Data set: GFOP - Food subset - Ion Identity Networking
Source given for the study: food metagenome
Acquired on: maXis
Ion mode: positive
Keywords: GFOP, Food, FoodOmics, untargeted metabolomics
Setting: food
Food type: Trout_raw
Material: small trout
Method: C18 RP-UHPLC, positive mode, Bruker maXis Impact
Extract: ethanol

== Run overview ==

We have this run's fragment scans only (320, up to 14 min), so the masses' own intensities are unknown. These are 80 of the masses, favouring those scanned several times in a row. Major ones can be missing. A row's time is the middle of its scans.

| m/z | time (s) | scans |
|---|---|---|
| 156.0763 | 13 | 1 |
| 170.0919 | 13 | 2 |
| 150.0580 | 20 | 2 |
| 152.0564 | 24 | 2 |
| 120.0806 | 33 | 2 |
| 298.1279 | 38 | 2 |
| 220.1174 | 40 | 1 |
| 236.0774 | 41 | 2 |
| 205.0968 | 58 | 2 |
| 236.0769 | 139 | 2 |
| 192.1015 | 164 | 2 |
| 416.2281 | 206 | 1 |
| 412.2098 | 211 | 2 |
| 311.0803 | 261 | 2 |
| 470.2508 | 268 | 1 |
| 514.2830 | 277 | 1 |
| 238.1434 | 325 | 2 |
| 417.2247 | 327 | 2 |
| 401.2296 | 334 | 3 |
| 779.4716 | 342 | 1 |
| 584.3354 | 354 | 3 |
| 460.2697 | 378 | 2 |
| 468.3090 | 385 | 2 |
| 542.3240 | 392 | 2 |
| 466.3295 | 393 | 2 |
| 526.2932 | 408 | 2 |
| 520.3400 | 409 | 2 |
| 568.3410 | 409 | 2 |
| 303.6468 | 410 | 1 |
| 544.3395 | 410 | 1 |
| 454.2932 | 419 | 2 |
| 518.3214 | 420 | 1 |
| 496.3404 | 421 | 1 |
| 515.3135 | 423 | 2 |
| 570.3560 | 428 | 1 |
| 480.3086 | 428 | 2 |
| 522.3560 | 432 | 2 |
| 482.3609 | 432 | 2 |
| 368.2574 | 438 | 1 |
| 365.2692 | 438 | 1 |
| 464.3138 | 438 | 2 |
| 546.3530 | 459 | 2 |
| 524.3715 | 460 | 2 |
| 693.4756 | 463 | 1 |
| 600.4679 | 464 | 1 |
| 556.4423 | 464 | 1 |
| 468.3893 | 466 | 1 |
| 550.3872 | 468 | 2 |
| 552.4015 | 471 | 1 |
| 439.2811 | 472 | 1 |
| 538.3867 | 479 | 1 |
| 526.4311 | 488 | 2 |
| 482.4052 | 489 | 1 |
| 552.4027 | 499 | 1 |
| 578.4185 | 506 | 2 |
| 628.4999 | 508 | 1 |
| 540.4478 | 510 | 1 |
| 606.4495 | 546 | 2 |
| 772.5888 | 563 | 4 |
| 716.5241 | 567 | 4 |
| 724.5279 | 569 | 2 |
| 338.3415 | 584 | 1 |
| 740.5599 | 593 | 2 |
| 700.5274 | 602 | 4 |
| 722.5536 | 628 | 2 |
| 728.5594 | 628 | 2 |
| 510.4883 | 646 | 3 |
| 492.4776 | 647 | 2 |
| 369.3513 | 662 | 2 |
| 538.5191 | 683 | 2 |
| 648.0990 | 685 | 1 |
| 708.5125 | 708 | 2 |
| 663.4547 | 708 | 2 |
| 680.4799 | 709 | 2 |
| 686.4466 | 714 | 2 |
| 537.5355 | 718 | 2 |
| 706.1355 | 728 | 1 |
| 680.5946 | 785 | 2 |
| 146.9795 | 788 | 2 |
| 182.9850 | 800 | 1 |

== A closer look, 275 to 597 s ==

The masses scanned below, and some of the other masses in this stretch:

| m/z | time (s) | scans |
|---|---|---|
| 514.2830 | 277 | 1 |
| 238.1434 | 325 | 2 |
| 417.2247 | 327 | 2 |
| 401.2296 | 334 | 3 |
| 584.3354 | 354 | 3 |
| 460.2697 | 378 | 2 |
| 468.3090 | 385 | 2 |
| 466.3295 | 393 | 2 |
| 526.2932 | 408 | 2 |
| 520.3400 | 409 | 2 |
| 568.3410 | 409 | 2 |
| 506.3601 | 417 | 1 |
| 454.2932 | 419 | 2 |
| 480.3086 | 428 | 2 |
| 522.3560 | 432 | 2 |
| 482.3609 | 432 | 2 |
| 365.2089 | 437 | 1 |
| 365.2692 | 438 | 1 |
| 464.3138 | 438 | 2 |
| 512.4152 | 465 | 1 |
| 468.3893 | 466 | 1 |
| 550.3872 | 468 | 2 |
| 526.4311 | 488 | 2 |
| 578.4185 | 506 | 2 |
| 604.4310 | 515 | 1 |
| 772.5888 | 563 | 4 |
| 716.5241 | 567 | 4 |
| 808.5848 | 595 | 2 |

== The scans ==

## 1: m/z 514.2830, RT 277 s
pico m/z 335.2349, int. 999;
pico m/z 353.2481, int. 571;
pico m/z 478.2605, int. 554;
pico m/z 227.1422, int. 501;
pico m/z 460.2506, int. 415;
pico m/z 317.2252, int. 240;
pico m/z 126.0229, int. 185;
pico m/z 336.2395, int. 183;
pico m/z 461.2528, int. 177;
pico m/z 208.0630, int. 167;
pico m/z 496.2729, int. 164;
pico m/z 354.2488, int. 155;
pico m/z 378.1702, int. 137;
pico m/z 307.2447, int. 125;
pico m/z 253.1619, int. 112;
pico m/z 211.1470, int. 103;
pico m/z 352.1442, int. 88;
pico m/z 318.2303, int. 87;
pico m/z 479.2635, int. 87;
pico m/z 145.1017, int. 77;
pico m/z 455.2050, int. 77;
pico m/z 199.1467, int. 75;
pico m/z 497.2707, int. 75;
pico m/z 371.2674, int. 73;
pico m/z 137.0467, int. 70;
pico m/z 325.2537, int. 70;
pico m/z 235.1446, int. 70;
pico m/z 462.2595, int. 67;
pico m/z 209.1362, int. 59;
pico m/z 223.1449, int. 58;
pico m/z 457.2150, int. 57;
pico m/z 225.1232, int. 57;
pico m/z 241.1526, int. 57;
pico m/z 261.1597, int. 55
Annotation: Composition C26H44NO7S+; not identified further. (p = 1.00). Likely class: Steroids and steroid derivatives.
Peaks:
m/z 145.1017 C11H13+
m/z 208.0630 C7H14NO4S+
m/z 209.1362 C13H21S+
m/z 211.1470 C16H19+
m/z 227.1422 C16H19O+
m/z 253.1619 C15H25OS+
m/z 307.2447 C20H35S+
m/z 317.2252 C24H29+
m/z 325.2537 C23H33O+
m/z 353.2481 C24H33O2+
m/z 460.2506 C26H38NO4S+ (3 H2O lost)
m/z 478.2605 C26H40NO5S+ (2 H2O lost)
m/z 496.2729 C26H42NO6S+ (H2O lost)

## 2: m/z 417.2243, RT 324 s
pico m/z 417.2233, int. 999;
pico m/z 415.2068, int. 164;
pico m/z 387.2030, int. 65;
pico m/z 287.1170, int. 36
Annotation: Best ion formula, uncertain: C22H34NaO6+.

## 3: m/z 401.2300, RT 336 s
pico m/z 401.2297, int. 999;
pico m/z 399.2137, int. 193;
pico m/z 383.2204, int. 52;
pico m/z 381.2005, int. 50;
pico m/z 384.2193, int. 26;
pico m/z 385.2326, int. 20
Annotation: Ion C22H34NaO5+, likely [M+Na]+ of C22H34O5; structure open.

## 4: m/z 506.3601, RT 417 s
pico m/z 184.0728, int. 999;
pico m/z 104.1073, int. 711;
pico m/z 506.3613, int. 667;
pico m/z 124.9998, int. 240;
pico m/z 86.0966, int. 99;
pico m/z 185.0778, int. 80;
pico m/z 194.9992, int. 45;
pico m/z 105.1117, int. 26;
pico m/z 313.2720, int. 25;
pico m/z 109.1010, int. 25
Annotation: Tentatively the lipid LPC O-18:2 (C26H52NO6P, [M+H]+). (p = 0.50).
Peaks:
m/z 86.0966 C5H12N+
m/z 104.1073 C5H14NO+
m/z 124.9998 C2H6O4P+
m/z 506.3613 C26H53NO6P+ precursor

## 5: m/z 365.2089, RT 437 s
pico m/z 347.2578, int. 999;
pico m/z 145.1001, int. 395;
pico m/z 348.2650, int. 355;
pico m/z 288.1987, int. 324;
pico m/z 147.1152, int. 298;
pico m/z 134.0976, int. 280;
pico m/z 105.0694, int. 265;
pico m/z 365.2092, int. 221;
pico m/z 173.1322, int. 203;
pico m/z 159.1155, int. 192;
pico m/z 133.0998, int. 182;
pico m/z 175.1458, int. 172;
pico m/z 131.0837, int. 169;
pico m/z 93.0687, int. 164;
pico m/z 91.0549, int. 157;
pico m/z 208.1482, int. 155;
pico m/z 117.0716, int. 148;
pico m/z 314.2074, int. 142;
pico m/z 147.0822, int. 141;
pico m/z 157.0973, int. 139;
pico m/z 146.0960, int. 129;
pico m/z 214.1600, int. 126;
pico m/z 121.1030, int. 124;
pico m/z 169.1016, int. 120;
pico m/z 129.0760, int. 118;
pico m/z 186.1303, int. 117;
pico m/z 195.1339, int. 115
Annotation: Best ion formula, uncertain: C22H30NaO3+.

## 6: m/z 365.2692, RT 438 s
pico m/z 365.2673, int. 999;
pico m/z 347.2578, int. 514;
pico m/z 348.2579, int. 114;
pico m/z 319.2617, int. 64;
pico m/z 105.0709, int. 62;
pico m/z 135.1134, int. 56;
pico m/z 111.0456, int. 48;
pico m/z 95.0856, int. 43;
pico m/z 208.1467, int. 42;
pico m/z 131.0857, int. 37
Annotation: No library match. Candidate ion formulas, none certain: C22H37O4+, score 0.95. If right, neutral C22H36O4, [M+H]+. Under C22H37O4+: peaks explained: 347.2578 C22H35O3+, 319.2617 C21H35O2+, 131.0857 C10H11+, 95.0856 C7H11+. Neutral losses: H2O to 347.2578.

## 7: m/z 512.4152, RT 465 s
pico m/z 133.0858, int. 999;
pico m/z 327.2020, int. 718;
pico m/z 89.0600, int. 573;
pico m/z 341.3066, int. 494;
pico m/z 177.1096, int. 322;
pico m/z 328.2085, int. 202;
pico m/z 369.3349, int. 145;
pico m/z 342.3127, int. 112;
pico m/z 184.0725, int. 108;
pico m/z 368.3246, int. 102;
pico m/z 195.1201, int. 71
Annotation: [M+NH4]+ of C26H54O8; a weak lead is Dodecylheptaglycol, CCCCCCCCCCCCOCCOCCOCCOCCOCCOCCOCCO or something close to it. (p = 0.68).
Peaks:
m/z 89.0600 C4H9O2+
m/z 133.0858 C6H13O3+
m/z 327.2020 C14H31O8+
m/z 369.3349 C23H45O3+

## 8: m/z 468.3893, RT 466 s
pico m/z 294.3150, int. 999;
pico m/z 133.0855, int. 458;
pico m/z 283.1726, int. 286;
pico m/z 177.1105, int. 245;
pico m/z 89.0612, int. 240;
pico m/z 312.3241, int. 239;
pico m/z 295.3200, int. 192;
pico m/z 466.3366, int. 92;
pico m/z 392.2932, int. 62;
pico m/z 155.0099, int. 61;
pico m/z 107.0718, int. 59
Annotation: Best ion formula, uncertain: C24H54NO7+.

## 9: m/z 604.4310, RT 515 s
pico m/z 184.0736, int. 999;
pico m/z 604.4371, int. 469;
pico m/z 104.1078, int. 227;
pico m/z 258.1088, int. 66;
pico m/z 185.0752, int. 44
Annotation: Ion C32H63NO7P+, likely [M+H]+ of C32H62NO7P; structure open. (p = 0.83). Likely class: Glycerophospholipids.
Peaks:
m/z 104.1078 C5H14NO+
m/z 258.1088 C8H21NO6P+
m/z 604.4371 C32H63NO7P+ precursor

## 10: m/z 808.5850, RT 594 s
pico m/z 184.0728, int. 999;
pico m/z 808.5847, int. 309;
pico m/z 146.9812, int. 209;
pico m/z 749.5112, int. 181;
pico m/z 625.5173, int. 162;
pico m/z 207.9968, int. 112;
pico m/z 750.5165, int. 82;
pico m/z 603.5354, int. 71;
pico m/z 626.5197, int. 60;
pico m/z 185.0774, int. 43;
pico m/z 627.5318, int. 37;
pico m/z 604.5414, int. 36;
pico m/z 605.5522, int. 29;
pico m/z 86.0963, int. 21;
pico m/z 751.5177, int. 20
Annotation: Best ion formula, uncertain: C44H84NNaO8P+. This ion alone may not settle the call. (p = 0.70).
Peaks:
m/z 146.9812 C2H5NaO4P+
m/z 603.5354 C39H71O4+
m/z 749.5112 C41H75NaO8P+ (C3H9N lost)
m/z 808.5847 C44H84NNaO8P+ precursor

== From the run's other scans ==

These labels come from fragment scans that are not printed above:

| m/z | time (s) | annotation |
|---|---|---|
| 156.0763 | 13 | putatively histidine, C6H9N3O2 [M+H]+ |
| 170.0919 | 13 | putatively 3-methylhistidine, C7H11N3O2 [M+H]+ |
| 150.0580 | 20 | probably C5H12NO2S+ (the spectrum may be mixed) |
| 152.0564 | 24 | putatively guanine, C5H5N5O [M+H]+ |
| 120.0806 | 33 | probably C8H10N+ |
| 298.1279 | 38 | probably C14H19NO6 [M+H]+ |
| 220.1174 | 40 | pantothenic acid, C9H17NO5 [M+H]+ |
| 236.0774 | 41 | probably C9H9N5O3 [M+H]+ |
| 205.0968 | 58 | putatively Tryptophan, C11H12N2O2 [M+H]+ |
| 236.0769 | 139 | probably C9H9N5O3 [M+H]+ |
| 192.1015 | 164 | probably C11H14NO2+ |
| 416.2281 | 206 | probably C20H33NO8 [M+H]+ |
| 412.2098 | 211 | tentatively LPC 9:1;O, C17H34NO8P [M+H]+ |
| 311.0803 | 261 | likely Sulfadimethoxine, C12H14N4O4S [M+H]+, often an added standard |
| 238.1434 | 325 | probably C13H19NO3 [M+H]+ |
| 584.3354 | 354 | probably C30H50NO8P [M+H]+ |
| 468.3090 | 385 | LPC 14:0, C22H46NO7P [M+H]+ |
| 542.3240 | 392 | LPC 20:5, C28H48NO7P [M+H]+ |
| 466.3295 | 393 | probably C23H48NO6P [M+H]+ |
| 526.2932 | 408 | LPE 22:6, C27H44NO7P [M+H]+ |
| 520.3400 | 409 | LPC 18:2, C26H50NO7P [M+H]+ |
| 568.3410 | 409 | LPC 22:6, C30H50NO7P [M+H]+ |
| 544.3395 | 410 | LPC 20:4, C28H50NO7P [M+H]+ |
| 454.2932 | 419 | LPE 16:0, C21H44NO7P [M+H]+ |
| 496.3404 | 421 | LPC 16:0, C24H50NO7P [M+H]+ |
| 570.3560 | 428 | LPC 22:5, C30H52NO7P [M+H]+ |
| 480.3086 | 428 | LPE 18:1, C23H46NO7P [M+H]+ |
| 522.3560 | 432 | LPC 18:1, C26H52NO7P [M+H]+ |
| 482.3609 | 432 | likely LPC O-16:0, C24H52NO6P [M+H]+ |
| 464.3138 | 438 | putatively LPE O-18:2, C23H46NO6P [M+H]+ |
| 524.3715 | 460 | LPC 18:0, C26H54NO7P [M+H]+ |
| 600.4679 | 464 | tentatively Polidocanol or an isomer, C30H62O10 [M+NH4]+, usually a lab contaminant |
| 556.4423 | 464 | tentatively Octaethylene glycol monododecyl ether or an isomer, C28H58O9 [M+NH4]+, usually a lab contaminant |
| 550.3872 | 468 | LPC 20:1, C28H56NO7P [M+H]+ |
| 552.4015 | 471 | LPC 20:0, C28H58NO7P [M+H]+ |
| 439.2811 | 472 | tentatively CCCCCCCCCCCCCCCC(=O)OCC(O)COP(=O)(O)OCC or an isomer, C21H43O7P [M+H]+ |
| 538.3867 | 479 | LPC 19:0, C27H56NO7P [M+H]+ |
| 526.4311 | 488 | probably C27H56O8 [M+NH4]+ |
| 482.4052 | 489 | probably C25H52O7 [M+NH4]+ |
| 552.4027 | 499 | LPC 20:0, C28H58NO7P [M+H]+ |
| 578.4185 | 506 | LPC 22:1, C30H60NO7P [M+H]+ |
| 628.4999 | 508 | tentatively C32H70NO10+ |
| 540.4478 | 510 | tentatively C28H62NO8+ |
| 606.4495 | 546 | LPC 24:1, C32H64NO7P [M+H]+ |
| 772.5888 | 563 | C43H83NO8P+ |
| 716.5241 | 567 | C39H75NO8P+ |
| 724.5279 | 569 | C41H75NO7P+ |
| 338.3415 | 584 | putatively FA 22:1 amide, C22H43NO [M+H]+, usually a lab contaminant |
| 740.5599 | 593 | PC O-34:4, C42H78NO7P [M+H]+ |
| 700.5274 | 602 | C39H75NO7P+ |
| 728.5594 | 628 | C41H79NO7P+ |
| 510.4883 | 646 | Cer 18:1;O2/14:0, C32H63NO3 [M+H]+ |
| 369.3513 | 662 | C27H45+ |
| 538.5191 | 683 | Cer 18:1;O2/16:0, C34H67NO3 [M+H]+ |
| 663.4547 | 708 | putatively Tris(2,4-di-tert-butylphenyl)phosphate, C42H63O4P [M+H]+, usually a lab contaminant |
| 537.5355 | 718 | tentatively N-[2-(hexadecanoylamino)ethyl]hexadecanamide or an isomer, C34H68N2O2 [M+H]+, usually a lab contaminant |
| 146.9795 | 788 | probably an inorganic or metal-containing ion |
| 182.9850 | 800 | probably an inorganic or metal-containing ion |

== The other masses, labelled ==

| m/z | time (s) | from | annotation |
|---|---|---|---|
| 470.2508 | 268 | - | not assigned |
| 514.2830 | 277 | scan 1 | C26H44NO7S+ |
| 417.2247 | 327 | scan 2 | tentatively C22H34NaO6+ |
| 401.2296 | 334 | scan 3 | probably C22H34O5 [M+Na]+ |
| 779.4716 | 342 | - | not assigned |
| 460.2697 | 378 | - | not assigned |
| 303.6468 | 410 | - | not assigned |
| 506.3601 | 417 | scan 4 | tentatively LPC O-18:2, C26H52NO6P [M+H]+ |
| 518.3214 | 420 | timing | probably [M+Na]+ of the molecule that gives 496.3404 (LPC 16:0) |
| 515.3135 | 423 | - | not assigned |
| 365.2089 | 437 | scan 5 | tentatively C22H30NaO3+ |
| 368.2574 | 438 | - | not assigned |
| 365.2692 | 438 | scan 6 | not assigned |
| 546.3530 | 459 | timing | probably [M+Na]+ of the molecule that gives 524.3715 (LPC 18:0) |
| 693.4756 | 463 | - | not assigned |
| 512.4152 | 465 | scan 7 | tentatively Dodecylheptaglycol or an isomer, C26H54O8 [M+NH4]+, usually a lab contaminant |
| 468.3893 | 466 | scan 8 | tentatively C24H54NO7+ |
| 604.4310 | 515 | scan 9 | probably C32H62NO7P [M+H]+ |
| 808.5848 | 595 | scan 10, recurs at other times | tentatively C44H84NNaO8P+ (perhaps background, or a peak's tail) |
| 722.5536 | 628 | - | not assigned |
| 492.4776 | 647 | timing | probably [M+H-H2O]+ of the molecule that gives 510.4883 (Cer 18:1;O2/14:0) |
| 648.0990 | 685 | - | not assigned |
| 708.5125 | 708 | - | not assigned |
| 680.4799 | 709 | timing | probably [M+NH4]+ of the molecule that gives 663.4547 (putatively Tris(2,4-di-tert-butylphenyl)phosphate), usually a lab contaminant |
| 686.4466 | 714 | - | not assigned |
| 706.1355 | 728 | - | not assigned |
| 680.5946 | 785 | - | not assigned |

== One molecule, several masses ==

- At 421 s, 2 masses probably come from one molecule, LPC 16:0 (C24H50NO7P): 496.3404 [M+H]+ and 518.3214 [M+Na]+.
- At 460 s, 2 masses probably come from one molecule, LPC 18:0 (C26H54NO7P): 524.3715 [M+H]+ and 546.3530 [M+Na]+.
- At 646 s, 2 masses probably come from one molecule, Cer 18:1;O2/14:0 (C32H63NO3): 510.4883 [M+H]+ and 492.4776 [M+H-H2O]+.
- At 708 s, 2 masses probably come from one molecule, putatively Tris(2,4-di-tert-butylphenyl)phosphate (C42H63O4P), usually a lab contaminant: 663.4547 [M+H]+ and 680.4799 [M+NH4]+.